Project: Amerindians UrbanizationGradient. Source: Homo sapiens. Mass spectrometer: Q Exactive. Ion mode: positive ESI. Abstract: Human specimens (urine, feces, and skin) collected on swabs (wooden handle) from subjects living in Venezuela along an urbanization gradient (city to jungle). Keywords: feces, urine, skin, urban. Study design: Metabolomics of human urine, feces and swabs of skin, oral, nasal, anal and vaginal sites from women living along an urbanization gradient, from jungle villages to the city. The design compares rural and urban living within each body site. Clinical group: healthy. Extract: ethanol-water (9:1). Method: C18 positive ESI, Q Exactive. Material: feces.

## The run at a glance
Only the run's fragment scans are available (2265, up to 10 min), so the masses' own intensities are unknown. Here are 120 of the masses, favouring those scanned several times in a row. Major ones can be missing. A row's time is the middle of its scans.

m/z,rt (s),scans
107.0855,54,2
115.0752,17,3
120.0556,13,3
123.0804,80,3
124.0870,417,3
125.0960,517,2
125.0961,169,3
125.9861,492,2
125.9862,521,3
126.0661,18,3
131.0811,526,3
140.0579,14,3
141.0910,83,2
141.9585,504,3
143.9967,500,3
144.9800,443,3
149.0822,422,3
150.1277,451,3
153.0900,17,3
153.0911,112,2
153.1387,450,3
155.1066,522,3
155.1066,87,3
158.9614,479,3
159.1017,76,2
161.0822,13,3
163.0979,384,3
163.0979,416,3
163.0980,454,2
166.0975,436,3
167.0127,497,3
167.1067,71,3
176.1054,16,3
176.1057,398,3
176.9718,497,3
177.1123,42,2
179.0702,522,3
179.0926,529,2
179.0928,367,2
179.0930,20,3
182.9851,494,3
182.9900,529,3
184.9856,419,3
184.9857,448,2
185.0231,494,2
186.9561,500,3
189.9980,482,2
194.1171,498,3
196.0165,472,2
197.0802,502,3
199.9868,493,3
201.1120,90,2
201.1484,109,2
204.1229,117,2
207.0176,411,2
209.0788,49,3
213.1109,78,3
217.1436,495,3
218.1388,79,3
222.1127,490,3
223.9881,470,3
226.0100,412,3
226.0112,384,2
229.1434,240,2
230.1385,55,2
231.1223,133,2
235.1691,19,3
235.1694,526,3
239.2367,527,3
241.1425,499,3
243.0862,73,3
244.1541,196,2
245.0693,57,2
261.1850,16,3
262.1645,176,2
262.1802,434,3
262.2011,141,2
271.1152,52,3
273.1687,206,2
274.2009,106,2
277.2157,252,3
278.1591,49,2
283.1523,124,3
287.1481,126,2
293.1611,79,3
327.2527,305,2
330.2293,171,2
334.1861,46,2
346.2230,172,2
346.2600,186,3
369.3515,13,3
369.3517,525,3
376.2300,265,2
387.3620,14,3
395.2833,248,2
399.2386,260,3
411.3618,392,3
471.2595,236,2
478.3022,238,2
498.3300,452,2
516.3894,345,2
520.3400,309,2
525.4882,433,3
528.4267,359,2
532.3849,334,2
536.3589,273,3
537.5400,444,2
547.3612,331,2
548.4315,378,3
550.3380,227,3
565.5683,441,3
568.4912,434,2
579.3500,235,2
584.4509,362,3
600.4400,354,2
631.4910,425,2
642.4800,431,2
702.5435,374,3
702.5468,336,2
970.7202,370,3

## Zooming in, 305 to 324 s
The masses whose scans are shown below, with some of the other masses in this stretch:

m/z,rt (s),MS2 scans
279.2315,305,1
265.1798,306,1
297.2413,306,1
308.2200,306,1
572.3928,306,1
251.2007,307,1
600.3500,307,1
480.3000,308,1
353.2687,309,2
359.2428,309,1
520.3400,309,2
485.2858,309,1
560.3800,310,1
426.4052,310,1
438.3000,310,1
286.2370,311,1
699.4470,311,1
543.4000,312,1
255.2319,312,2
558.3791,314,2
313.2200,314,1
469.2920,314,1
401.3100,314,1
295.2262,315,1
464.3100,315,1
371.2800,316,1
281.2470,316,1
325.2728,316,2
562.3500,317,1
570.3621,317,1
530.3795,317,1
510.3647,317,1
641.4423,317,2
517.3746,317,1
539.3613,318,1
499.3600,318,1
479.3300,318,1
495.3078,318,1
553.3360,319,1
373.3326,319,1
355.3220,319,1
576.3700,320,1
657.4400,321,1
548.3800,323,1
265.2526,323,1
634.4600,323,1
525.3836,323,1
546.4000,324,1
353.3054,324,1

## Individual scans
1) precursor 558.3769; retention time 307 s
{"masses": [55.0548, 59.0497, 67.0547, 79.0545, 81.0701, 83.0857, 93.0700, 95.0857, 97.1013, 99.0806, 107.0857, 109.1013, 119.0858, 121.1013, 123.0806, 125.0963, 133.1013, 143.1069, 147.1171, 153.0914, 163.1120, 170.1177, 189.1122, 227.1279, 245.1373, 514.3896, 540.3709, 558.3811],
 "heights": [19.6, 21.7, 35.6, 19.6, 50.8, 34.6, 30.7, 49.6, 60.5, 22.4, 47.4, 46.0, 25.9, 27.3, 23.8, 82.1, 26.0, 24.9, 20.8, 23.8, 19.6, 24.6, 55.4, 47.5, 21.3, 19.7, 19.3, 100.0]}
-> Tentative composition C33H52NO6+. Another ion of the same compound would help confirm this. Confidence 0.71.

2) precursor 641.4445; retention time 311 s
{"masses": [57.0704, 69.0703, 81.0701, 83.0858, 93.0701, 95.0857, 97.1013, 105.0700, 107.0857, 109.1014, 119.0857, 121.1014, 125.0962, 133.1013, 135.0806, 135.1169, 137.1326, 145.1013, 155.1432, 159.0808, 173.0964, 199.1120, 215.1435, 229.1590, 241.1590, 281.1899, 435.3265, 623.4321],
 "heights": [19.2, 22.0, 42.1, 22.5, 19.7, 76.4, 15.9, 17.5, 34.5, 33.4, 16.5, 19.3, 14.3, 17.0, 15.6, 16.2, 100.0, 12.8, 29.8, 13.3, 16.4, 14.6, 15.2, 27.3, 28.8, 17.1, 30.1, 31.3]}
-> Tentative composition C39H61O7+. Another ion of the same compound would help confirm this. Confidence 0.79.

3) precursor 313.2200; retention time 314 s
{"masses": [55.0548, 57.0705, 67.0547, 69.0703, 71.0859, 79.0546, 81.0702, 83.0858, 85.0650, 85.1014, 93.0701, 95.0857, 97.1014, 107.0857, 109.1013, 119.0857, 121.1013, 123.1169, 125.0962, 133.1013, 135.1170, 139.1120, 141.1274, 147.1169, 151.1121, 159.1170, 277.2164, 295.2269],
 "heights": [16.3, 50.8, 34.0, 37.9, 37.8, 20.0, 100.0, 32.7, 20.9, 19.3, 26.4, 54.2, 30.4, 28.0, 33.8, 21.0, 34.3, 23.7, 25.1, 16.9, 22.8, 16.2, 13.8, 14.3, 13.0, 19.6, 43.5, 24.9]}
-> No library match. Tentative formulas, best first: C18H33O2S+, score 0.26. Small ions: 95.0857 C7H11+, 81.0702 C6H9+, 71.0859 C5H11+, 69.0703 C5H9+, 57.0705 C4H9+.

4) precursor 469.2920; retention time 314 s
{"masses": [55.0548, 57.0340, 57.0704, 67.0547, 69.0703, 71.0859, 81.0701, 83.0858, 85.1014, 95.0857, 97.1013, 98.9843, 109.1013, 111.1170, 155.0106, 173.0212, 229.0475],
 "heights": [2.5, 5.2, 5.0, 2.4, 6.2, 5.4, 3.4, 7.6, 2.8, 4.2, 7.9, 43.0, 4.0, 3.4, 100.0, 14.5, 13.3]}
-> Fragment formulas: 229.0475 C6H14O7P+, 173.0212 C3H10O6P+, 155.0106 C3H8O5P+, 98.9843 H4O4P+. Lipid LPG O-16:1 (C22H45O8P, [M+H]+); chains and positions are not fixed. Confidence 0.93.

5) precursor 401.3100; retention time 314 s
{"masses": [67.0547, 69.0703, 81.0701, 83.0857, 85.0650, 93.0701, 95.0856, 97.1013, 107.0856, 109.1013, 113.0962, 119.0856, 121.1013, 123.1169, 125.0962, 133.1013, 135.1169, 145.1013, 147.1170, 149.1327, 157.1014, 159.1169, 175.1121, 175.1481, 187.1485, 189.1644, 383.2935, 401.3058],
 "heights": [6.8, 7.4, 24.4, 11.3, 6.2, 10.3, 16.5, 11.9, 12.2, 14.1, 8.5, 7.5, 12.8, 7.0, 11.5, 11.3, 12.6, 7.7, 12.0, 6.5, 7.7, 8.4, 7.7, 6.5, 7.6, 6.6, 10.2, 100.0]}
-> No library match. Formula: undetermined. Small ions: 135.1169 C10H15+, 109.1013 C8H13+, 107.0856 C8H11+, 95.0856 C7H11+, 81.0701 C6H9+.

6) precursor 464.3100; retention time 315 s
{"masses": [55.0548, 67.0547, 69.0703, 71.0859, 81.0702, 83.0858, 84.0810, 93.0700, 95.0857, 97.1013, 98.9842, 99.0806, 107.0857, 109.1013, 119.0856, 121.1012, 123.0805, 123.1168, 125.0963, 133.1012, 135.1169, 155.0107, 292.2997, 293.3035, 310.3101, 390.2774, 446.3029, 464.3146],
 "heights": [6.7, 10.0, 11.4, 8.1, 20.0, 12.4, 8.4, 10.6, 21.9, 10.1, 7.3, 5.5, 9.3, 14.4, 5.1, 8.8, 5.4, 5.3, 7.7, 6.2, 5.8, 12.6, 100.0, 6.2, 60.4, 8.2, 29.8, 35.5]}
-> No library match. Tentative formulas, best first: C25H42N3O5+, score 0.27. Small ions: 109.1013 C8H13+, 95.0857 C7H11+, 83.0858 C6H11+, 81.0702 C6H9+, 69.0703 C5H9+.

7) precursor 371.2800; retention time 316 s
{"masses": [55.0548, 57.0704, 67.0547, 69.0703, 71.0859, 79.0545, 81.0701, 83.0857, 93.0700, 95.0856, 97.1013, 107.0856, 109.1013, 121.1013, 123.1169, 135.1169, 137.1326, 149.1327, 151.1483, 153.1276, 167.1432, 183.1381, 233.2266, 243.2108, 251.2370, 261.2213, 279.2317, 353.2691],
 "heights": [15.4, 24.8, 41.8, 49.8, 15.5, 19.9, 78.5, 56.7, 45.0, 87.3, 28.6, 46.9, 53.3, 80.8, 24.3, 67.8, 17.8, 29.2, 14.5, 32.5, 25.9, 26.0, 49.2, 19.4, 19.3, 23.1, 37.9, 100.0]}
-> Peaks explained: 353.2691 C21H37O4+, 135.1169 C10H15+, 109.1013 C8H13+, 95.0856 C7H11+, 83.0857 C6H11+, 81.0701 C6H9+. A weak lead: MG 18:2;O, C21H38O5, [M+H]+. Confidence 0.64.

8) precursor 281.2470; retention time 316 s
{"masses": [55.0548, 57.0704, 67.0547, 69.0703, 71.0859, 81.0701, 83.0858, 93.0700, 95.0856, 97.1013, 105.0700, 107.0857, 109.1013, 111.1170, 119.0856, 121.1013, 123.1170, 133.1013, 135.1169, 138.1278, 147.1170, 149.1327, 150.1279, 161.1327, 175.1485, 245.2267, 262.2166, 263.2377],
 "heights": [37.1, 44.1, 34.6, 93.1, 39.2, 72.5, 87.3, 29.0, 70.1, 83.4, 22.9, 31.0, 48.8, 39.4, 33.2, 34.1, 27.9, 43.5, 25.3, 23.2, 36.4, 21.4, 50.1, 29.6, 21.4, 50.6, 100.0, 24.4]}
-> Peaks explained: 97.1013 C7H13+, 83.0858 C6H11+, 81.0701 C6H9+, 69.0703 C5H9+. Composition C18H33O2+; not identified further. Confidence 1.00. Class: Fatty Acyls.

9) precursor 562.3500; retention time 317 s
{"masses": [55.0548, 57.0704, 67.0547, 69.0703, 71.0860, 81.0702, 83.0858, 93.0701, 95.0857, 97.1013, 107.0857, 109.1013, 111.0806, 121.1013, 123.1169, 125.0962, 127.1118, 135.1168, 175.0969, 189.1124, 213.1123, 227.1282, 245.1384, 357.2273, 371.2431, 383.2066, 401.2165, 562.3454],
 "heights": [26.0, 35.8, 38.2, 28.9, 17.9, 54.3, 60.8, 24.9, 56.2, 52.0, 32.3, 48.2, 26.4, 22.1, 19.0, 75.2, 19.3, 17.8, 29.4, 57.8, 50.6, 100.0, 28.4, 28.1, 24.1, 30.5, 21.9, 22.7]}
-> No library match. Tentative formulas, best first: C28H53NO8P+, score 0.41; C30H48N3O7+, score 0.09. Small ions: 109.1013 C8H13+, 97.1013 C7H13+, 95.0857 C7H11+, 83.0858 C6H11+, 81.0702 C6H9+.

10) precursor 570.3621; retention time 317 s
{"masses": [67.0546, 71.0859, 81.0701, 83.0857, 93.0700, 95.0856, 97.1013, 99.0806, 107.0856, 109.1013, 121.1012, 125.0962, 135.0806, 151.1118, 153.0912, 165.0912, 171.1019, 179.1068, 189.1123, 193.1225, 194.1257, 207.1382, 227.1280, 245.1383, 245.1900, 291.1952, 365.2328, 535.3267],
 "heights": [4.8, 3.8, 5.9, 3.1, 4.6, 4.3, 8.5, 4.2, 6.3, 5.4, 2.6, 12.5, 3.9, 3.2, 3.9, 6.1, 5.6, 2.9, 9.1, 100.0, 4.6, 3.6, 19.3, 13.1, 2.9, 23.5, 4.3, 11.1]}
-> Tentative composition C28H53NNaO9+. Another ion of the same compound would help confirm this. Confidence 0.89.

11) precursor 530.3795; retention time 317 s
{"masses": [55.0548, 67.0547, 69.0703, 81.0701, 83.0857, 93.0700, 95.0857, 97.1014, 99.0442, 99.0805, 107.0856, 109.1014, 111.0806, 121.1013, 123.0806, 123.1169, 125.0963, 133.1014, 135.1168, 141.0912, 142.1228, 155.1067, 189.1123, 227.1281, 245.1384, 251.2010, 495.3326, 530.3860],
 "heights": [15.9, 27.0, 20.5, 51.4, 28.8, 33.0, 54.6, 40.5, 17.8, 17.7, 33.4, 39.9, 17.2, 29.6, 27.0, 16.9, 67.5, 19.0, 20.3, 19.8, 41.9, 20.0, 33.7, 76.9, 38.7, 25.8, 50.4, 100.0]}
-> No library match. Tentative formulas, best first: C27H52N3O7+, score 0.24. Small ions: 142.1228 C8H16NO+, 109.1014 C8H13+, 97.1014 C7H13+, 95.0857 C7H11+, 81.0701 C6H9+.

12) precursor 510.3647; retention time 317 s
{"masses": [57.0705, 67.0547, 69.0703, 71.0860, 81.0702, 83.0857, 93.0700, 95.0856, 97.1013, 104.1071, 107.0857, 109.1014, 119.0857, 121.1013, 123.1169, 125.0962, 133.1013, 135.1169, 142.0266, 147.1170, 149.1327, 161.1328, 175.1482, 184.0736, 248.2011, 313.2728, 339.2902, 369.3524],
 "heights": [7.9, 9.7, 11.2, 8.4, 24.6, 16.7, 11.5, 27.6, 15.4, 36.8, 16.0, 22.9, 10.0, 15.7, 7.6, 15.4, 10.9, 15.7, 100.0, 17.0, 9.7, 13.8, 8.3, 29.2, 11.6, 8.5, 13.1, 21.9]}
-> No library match. Formula: undetermined. Small ions: 147.1170 C11H15+, 109.1014 C8H13+, 104.1071 C5H14NO+, 95.0856 C7H11+, 81.0702 C6H9+. Possible markers: 104.1071 (choline).

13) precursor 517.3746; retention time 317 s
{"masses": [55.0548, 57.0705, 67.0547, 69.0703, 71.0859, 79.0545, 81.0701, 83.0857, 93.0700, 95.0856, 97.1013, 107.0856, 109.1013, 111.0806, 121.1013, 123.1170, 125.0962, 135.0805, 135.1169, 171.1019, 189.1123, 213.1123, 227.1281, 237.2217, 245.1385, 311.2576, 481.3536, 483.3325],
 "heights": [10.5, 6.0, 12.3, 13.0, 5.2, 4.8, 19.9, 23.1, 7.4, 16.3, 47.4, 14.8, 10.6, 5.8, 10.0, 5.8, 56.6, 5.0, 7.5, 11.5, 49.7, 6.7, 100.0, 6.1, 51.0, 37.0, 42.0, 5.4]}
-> Peaks explained: 245.1385 C12H21O5+, 227.1281 C12H19O4+, 189.1123 C9H17O4+, 97.1013 C7H13+. Tentative composition C28H53O8+.

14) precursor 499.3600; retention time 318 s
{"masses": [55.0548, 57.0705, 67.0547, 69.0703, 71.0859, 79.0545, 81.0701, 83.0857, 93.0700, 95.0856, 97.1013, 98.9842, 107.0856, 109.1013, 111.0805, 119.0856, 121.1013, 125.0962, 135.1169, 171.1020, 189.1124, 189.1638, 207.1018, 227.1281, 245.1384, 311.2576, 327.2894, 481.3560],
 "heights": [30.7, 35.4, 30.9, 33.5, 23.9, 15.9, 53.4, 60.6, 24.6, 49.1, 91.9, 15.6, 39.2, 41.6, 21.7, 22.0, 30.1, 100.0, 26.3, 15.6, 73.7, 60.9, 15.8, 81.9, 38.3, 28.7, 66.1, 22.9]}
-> Assigned ions: 327.2894 C20H39O3+, 227.1281 C12H19O4+, 189.1124 C9H17O4+, 97.1013 C7H13+. Tentative composition C28H51O7+.

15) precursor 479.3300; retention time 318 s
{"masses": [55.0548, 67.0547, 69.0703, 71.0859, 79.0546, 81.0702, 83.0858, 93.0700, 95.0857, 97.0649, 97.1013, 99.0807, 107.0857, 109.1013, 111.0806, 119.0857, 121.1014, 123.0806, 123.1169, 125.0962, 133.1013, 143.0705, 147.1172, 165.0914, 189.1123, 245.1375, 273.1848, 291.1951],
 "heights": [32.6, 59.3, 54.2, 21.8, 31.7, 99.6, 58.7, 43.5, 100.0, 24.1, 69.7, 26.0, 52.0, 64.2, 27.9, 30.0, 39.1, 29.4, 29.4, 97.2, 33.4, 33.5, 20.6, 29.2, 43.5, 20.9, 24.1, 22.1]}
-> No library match. Formula: undetermined. Small ions: 109.1013 C8H13+, 97.1013 C7H13+, 95.0857 C7H11+, 81.0702 C6H9+, 67.0547 C5H7+.

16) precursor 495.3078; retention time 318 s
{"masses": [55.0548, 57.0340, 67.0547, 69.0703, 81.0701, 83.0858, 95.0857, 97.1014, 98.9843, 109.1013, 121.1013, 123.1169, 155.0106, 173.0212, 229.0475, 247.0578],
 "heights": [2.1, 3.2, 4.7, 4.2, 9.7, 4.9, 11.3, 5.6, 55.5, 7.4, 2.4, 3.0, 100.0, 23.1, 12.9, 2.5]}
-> Fragment formulas: 173.0212 C3H10O6P+, 155.0106 C3H8O5P+, 98.9843 H4O4P+. Likely formula C24H47O8P ([M+H]+, ion C24H48O8P+). Confidence 0.99. Class: Glycerophospholipids.

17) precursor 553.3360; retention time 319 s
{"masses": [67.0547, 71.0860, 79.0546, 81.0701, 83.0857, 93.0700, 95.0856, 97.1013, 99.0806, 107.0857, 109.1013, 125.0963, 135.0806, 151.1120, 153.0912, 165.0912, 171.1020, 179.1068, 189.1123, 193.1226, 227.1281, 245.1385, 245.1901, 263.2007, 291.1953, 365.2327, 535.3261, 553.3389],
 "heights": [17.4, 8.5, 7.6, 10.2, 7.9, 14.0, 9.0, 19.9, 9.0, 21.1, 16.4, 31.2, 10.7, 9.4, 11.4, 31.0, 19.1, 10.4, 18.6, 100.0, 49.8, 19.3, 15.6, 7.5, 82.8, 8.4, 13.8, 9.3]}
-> Tentative composition C28H50NaO9+.

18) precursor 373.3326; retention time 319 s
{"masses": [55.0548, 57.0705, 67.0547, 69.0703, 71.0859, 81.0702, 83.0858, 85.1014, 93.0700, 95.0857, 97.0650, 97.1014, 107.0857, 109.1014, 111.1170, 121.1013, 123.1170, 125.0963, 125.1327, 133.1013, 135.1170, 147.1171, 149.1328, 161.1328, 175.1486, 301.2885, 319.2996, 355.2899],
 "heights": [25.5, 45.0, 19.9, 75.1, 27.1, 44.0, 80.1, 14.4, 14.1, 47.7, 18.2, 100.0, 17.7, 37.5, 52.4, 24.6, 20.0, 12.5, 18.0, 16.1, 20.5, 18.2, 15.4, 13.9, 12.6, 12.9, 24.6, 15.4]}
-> Fragment formulas: 97.1014 C7H13+, 83.0858 C6H11+. [M+H]+ of C22H44O4; a weak lead is 11,14-dihydroxydocosanoic acid, CCCCCCCCC(O)CCC(O)CCCCCCCCCC(=O)O or something close to it. Confidence 0.51. Class: Fatty Acyls.

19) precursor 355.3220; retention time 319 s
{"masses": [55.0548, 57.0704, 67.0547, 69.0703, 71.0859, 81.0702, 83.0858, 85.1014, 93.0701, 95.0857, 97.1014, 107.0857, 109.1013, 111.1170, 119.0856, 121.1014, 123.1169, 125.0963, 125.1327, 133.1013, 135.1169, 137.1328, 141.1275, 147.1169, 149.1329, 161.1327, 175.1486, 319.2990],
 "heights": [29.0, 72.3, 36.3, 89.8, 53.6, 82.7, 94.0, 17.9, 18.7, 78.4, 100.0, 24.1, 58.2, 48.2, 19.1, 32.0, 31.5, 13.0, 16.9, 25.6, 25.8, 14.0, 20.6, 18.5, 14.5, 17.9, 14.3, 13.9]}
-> Elutes with scan 18, and the two masses fit one molecule, C22H44O4, as [M+H]+ there and [M+H-H2O]+ here. The ion is then C22H43O3+.

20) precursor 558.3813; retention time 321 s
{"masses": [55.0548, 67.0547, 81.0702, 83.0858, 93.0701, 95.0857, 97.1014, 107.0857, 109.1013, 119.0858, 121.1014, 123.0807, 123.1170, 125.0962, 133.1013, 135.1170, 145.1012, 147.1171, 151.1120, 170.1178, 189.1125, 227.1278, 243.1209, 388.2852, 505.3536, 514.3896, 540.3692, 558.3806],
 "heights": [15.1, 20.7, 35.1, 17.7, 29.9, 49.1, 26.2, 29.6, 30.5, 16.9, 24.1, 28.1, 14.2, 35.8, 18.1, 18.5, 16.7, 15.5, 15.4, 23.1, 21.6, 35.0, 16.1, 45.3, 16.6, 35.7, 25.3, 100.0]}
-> Tentative composition C33H52NO6+. Another ion of the same compound would help confirm this. Confidence 0.75.

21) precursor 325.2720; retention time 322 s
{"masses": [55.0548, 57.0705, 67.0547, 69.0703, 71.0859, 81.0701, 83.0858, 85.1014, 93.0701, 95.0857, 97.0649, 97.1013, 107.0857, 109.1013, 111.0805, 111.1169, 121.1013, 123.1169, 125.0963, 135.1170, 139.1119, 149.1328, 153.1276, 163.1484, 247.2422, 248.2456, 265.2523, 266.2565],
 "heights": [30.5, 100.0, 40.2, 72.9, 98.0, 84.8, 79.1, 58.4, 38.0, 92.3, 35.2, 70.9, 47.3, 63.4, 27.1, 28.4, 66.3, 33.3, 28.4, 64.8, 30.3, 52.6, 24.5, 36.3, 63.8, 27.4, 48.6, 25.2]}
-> Tentative composition C20H37O3+. This scan alone may not settle the call. Confidence 0.84.

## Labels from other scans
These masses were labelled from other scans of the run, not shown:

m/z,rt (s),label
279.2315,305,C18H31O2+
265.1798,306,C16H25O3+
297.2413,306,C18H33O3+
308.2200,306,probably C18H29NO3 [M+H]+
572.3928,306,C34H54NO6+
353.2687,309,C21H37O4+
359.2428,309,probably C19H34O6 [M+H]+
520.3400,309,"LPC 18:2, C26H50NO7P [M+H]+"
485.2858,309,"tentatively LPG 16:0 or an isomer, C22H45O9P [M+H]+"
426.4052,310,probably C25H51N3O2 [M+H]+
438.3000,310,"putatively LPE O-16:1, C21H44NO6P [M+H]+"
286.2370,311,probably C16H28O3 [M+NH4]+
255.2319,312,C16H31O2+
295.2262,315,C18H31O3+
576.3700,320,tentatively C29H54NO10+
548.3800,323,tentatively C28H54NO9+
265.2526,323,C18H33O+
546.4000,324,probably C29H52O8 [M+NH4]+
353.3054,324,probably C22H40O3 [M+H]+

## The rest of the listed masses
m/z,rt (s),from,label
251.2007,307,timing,probably [M+H-H2O]+ of the molecule that gives 286.2370 (C16H28O3)
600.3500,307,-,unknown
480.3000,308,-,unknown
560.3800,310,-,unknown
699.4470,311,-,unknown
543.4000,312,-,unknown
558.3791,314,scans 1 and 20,tentatively C33H52NO6+
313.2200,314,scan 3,unknown
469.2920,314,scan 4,"LPG O-16:1, C22H45O8P [M+H]+"
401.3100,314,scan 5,unknown
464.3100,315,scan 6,unknown
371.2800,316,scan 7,"tentatively MG 18:2;O, C21H38O5 [M+H]+"
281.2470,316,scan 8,C18H33O2+
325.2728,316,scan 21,tentatively C20H37O3+
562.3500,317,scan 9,unknown
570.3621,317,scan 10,tentatively C28H53NNaO9+
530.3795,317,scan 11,unknown
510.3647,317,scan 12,unknown
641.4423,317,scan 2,tentatively C39H61O7+
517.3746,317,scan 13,tentatively C28H53O8+
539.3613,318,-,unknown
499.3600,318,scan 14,tentatively C28H51O7+
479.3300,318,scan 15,unknown
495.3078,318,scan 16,probably C24H47O8P [M+H]+
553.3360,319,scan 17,tentatively C28H50NaO9+
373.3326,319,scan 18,"tentatively 11,14-dihydroxydocosanoic acid or an isomer, C22H44O4 [M+H]+"
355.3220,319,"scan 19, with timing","probably [M+H-H2O]+ of the molecule that gives 373.3326 (tentatively 11,14-dihydroxydocosanoic acid or an isomer)"
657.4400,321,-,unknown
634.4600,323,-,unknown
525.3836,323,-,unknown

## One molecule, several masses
- At 311 s, 2 masses probably come from one molecule, C16H28O3: 286.2370 [M+NH4]+ and 251.2007 [M+H-H2O]+.
- At 319 s, 2 masses probably come from one molecule, tentatively 11,14-dihydroxydocosanoic acid or an isomer (C22H44O4): 373.3326 [M+H]+ and 355.3220 [M+H-H2O]+.